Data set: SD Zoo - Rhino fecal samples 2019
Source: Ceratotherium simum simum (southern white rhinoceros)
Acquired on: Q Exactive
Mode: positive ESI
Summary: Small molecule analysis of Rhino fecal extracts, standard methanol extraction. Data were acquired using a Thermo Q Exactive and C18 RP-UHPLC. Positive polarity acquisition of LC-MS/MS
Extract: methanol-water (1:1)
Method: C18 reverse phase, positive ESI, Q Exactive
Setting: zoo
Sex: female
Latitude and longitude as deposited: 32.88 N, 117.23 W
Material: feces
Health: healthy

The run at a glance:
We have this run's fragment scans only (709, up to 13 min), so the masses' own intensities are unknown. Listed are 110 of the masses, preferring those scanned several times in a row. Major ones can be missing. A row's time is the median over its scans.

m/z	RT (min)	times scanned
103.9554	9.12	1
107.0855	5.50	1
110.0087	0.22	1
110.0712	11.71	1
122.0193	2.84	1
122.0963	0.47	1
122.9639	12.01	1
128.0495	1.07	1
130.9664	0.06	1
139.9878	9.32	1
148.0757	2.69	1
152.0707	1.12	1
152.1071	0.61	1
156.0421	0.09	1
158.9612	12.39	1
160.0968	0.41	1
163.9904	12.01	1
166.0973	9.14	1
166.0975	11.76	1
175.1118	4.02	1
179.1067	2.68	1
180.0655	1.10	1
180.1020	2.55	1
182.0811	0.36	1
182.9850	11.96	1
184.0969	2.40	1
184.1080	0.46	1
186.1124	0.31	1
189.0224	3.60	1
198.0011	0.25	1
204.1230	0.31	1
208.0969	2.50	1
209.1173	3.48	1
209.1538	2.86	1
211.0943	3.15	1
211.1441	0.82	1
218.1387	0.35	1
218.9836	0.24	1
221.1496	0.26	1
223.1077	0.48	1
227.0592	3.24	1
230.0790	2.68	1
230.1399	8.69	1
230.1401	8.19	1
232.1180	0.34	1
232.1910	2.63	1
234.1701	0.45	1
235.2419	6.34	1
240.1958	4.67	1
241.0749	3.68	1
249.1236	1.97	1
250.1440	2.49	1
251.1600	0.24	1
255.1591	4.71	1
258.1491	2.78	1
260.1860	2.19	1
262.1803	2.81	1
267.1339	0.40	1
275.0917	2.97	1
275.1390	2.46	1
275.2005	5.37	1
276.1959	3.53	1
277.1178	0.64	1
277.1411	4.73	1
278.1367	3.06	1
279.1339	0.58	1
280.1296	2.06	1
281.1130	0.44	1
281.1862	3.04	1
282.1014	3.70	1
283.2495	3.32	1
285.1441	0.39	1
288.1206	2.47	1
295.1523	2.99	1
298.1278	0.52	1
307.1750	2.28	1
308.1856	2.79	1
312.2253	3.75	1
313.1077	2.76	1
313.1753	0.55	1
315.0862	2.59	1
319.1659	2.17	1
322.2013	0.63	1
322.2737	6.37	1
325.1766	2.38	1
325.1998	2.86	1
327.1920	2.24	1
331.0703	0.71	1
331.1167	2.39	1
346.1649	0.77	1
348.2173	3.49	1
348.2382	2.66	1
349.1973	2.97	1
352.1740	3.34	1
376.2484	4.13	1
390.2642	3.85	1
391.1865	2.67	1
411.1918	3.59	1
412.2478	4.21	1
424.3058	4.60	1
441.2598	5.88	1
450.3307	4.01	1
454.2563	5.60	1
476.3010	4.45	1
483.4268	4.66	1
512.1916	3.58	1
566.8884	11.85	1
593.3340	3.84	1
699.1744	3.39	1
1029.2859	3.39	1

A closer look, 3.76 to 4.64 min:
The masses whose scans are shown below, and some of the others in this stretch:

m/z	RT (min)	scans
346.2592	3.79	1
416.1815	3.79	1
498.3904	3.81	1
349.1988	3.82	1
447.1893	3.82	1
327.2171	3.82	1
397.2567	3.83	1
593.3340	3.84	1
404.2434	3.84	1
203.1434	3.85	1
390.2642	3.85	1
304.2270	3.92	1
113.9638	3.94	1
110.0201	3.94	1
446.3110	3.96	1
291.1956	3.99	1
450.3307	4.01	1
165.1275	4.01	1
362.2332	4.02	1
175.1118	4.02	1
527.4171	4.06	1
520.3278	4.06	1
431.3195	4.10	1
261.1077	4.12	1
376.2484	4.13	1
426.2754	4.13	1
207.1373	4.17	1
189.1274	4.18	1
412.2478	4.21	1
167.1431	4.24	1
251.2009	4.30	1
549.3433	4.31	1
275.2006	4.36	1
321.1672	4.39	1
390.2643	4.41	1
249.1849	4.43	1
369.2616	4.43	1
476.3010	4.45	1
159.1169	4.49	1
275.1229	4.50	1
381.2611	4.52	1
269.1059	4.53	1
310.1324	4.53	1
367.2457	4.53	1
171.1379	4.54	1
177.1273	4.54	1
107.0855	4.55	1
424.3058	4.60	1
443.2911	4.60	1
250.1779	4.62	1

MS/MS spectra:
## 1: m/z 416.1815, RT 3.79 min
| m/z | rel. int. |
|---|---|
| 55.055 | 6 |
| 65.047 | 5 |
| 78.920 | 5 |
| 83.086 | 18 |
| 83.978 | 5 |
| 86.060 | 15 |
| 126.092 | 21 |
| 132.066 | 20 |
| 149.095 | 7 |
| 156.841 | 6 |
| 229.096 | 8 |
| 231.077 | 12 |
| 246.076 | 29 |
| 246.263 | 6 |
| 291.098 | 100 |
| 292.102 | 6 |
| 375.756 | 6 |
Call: Candidate ion formulas, none certain: C21H26N3O6+ 0.84. The first would be C21H25N3O6 as [M+H]+. Under C21H26N3O6+: peaks explained: 291.098 C14H15N2O5+, 246.076 C13H12NO4+, 231.077 C12H11N2O3+, 149.095 C10H13O+, 132.066 C5H10NO3+, 126.092 C7H12NO+, 86.060 C4H8NO+, 83.086 C6H11+, 55.055 C4H7+. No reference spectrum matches.

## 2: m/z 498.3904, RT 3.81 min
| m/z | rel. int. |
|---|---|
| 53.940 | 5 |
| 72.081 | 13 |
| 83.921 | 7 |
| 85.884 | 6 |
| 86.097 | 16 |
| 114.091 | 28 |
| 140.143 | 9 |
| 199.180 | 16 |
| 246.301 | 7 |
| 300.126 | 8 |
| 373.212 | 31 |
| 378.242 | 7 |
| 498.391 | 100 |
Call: Tentative composition C27H52N3O5+. A better scan would help confirm this. Estimated probability 0.69.
Peaks: 72.081 = C4H10N+; 86.097 = C5H12N+; 114.091 = C6H12NO+; 140.143 = C9H18N+; 199.180 = C11H23N2O+; 498.391 = C27H52N3O5+ precursor

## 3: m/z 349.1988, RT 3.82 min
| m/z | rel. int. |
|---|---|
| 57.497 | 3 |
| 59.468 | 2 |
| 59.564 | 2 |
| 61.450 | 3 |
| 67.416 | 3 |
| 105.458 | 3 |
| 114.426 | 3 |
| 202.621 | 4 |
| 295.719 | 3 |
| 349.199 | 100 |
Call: Ion formula C18H30NaO5+; adduct and structure open. Another ion of the same compound would help confirm this.

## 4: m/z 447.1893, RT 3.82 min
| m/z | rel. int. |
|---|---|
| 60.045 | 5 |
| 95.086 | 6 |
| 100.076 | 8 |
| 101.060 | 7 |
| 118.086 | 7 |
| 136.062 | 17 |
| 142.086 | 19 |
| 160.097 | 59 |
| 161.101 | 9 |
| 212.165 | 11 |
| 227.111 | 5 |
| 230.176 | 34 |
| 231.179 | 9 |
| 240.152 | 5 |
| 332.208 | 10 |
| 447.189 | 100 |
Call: Tentative composition C24H28N2NaO5+. A better scan would help confirm this. Estimated probability 0.80.
Peaks: 60.045 = C2H6NO+; 95.086 = C7H11+; 100.076 = C5H10NO+; 101.060 = C5H9O2+; 118.086 = C5H12NO2+; 142.086 = C7H12NO2+; 160.097 = C7H14NO3+; 212.165 = C12H22NO2+; 447.189 = C24H28N2NaO5+ precursor

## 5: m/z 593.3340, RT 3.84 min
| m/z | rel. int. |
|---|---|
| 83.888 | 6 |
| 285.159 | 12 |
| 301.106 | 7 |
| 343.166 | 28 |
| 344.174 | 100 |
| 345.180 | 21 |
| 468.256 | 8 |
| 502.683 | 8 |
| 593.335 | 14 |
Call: Ion C33H45N4O6+, likely [M+H]+ of C33H44N4O6; structure open. Estimated probability 0.73. Likely class: Tetrapyrroles and derivatives.
Ranked candidates for C33H44N4O6 [M+H]+: CCC1=C(C)C(Cc2[nH]c(C=C3N=C(CC4NC(=O)C(C)C4CC)C(C)=C3CCC(=O)O)c(CCC(=O)O)c2C)NC1=O (in silico), p=0.16; something else, p=0.84
Peaks: 285.159 = C17H21N2O2+; 343.166 = C19H23N2O4+; 344.174 = C19H24N2O4+•; 593.335 = C33H45N4O6+ precursor

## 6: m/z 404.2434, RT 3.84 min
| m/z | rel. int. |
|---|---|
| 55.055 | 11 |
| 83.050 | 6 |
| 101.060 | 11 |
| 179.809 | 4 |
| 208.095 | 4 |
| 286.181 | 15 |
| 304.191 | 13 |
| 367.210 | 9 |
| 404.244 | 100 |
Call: Small ions: 101.060 C5H9O2+, 83.050 C5H7O+. Formula: undetermined. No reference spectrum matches.

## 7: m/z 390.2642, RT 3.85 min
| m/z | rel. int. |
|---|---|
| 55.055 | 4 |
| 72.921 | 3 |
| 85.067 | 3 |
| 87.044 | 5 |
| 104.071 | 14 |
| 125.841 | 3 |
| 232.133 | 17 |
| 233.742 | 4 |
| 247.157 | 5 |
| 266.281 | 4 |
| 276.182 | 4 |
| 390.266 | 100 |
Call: Tentative composition C23H36NO4+. Estimated probability 0.74.
Ranked candidates for C23H35NO4 [M+H]+: CC12CCC3C(CC(=O)C4CC(OC(=O)CCCN)CCC43C)C1CCC2=O, p=0.20; CC(N)CC(=O)OC1CCC2(C)C(C1)C(=O)CC1C3CCC(=O)C3(C)CCC12, p=0.04; something else, p=0.76
Peaks: 55.055 = C4H7+; 87.044 = C4H7O2+; 104.071 = C4H10NO2+; 232.133 = C14H18NO2+; 247.157 = C15H21NO2+•; 390.266 = C23H36NO4+ precursor

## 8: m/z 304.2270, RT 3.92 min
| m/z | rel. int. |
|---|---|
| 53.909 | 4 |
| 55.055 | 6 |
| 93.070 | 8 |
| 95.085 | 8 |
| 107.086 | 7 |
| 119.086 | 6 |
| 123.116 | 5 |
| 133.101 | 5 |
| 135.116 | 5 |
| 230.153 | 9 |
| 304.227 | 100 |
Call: Ion formula C19H30NO2+; adduct and structure open. Estimated probability 0.98.
Peaks: 55.055 = C4H7+; 93.070 = C7H9+; 95.085 = C7H11+; 107.086 = C8H11+; 119.086 = C9H11+; 123.116 = C9H15+; 133.101 = C10H13+; 135.116 = C10H15+; 230.153 = C15H20NO+ loss of C4H10O; 304.227 = C19H30NO2+ precursor

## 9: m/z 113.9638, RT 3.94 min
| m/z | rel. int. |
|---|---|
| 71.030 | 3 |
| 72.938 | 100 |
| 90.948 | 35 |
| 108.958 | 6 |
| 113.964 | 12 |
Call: Probably not a sample metabolite as such: iron adduct ion, FeC2H4NO+. Estimated probability 0.97.

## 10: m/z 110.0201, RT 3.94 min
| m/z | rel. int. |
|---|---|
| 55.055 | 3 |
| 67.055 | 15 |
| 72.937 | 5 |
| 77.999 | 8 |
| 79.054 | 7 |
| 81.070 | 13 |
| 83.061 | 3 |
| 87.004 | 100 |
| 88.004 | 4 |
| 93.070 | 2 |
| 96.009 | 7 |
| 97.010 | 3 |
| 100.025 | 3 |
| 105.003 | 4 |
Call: Formula: undetermined. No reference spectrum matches.

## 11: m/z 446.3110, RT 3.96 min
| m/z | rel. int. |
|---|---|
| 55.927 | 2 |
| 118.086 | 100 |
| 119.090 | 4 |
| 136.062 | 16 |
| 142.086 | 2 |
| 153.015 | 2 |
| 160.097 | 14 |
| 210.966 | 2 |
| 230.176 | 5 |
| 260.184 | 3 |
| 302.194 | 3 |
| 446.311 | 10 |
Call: Tentative composition C23H44NO7+. Another ion of the same compound would help confirm this. Estimated probability 0.68.
Peaks: 118.086 = C5H12NO2+; 160.097 = C7H14NO3+; 230.176 = C12H24NO3+; 446.311 = C23H44NO7+ precursor

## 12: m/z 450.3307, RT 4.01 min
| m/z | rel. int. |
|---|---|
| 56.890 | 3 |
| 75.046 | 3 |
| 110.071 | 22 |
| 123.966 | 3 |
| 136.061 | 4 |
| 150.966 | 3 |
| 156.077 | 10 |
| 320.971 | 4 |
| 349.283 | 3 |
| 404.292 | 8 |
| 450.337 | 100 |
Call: Small ions: 156.077 C6H10N3O2+, 110.071 C5H8N3+. Often a marker: 110.071 (histidine immonium); isomers are possible. Formula: undetermined. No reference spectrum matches.

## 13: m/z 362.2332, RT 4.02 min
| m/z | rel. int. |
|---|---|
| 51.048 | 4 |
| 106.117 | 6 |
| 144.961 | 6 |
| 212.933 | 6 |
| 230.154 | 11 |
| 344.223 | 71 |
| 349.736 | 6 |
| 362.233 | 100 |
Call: Tentative composition C21H32NO4+. Estimated probability 0.69.
Peaks: 230.154 = C15H20NO+; 344.223 = C21H30NO3+ loss of H2O; 362.233 = C21H32NO4+ precursor

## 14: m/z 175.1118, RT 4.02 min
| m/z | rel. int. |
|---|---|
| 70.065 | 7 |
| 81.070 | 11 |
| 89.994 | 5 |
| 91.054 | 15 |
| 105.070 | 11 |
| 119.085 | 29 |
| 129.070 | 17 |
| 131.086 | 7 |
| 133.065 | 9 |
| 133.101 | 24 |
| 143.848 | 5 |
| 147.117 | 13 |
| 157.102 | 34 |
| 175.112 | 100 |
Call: Neutral losses: H2O to 157.102, CO to 147.117, C2H2O to 133.101, C2H6O to 129.070. Small ions: 157.102 C12H13+, 147.117 C11H15+, 133.101 C10H13+, 131.086 C10H11+, 129.070 C10H9+, 119.085 C9H11+, 105.070 C8H9+, 91.054 C7H7+, 81.070 C6H9+. Often a marker: 91.054 (benzyl or tropylium); isomers are possible. Formula: undetermined. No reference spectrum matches.

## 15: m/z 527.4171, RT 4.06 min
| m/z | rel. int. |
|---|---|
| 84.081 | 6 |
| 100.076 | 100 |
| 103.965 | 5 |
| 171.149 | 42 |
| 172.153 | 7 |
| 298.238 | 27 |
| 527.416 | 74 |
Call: Candidate ion formulas, none certain: C28H55N4O5+ 0.54. The first would be C28H54N4O5 as [M+H]+. Under C28H55N4O5+: fragments: 298.238 C17H32NO3+, 171.149 C9H19N2O+, 100.076 C5H10NO+, 84.081 C5H10N+. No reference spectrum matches.

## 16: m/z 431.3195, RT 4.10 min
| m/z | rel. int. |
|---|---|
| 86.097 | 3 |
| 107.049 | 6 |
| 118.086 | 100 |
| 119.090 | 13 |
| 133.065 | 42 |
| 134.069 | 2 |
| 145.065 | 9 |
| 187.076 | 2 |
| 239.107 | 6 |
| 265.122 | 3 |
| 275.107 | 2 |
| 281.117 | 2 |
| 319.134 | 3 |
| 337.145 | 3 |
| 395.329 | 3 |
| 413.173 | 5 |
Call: Small ions: 118.086 C5H12NO2+, 107.049 C7H7O+. Formula: undetermined. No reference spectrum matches.

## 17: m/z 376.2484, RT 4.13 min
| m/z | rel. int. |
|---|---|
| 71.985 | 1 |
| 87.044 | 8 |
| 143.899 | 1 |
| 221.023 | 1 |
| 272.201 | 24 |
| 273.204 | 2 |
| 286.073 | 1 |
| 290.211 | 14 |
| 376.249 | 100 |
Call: Tentative composition C22H34NO4+. Estimated probability 0.70.
Peaks: 87.044 = C4H7O2+; 272.201 = C18H26NO+; 290.211 = C18H28NO2+ loss of C4H6O2; 376.249 = C22H34NO4+ precursor

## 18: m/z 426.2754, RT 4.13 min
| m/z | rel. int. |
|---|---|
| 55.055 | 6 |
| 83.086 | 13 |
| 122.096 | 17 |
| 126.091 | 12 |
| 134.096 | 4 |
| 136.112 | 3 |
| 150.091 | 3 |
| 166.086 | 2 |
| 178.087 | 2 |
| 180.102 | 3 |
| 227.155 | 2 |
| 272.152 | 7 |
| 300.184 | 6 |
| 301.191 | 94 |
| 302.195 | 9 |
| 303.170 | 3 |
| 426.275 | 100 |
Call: Tentative composition C25H36N3O3+. Estimated probability 0.69.
Peaks: 55.055 = C4H7+; 83.086 = C6H11+; 122.096 = C8H12N+; 126.091 = C7H12NO+; 301.191 = C18H25N2O2+; 426.275 = C25H36N3O3+ precursor

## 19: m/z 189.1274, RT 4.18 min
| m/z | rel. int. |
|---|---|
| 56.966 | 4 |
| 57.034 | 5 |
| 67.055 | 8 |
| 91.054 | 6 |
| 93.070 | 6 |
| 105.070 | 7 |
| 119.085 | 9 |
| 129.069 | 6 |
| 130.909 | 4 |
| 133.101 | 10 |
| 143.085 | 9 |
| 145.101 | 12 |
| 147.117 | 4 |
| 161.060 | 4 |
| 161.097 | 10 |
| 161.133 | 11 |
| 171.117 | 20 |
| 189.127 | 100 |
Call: Ion formula C13H17O+; adduct and structure open. Estimated probability 1.00.
Peaks: 57.034 = C3H5O+; 67.055 = C5H7+; 91.054 = C7H7+ loss of C6H10O; 93.070 = C7H9+ loss of C6H8O; 105.070 = C8H9+ loss of C5H8O; 119.085 = C9H11+ loss of C4H6O; 133.101 = C10H13+ loss of C3H4O; 143.085 = C11H11+ loss of C2H6O; 145.101 = C11H13+ loss of C2H4O; 147.117 = C11H15+ loss of C2H2O; 161.097 = C11H13O+ loss of C2H4; 161.133 = C12H17+ loss of CO; 171.117 = C13H15+ loss of H2O; 189.127 = C13H17O+ precursor

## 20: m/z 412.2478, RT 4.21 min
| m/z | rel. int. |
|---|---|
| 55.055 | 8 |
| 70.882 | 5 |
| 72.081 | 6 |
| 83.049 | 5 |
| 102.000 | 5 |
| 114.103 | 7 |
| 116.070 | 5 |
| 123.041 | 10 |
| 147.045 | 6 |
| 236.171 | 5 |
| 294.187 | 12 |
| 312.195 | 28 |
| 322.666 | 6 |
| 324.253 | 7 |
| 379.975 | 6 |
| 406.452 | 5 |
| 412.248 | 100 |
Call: Small ions: 114.103 C5H12N3+, 83.049 C5H7O+, 72.081 C4H10N+, 55.055 C4H7+. Formula: undetermined. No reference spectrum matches.

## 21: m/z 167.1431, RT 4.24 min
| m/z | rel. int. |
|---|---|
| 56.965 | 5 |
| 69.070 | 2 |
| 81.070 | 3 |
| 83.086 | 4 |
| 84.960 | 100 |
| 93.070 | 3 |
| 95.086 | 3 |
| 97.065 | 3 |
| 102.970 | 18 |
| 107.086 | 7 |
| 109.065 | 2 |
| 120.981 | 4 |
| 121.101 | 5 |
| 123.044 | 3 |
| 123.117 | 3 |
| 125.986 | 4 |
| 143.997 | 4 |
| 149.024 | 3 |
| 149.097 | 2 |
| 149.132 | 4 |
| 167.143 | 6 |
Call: Ion formula C11H19O+; adduct and structure open. Much of the strong signal is not assigned to this ion.

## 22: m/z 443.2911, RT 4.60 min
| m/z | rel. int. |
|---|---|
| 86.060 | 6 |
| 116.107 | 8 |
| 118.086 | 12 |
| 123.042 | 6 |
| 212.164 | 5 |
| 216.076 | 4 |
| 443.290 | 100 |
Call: Tentative composition C29H40NaO2+. Another ion of the same compound would help confirm this.

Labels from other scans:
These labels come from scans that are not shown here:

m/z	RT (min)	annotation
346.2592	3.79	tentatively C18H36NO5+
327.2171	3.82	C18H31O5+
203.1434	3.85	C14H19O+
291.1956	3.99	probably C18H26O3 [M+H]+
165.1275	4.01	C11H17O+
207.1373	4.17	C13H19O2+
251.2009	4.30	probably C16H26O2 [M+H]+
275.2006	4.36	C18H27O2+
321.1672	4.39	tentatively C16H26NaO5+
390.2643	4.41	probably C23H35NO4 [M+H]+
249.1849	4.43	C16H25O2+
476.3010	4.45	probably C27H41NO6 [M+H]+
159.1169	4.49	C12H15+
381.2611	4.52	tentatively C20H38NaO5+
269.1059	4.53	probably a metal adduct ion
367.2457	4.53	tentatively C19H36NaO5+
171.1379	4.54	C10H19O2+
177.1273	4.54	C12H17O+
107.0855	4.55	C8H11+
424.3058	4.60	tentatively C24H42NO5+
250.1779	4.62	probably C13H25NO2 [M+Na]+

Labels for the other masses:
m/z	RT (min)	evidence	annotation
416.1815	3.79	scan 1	no label
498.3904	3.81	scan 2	tentatively C27H52N3O5+
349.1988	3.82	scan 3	probably C18H30NaO5+
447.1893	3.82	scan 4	tentatively C24H28N2NaO5+
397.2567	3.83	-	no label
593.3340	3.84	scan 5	probably C33H44N4O6 [M+H]+
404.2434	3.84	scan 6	no label
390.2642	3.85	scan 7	tentatively C23H36NO4+
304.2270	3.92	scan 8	C19H30NO2+
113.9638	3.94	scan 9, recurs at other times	probably an iron adduct ion (perhaps background, or a peak's tail)
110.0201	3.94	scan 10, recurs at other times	no label (perhaps background, or a peak's tail)
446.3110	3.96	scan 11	tentatively C23H44NO7+
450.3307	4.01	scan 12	no label
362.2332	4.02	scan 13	tentatively C21H32NO4+
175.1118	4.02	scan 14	no label
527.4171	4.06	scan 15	no label
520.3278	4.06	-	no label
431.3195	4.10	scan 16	no label
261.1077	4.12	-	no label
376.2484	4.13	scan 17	tentatively C22H34NO4+
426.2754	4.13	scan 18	tentatively C25H36N3O3+
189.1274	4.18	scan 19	C13H17O+
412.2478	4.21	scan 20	no label
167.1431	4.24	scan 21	probably C11H19O+ (the spectrum may be mixed)
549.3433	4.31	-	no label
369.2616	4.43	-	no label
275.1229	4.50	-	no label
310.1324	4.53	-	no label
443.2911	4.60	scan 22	tentatively C29H40NaO2+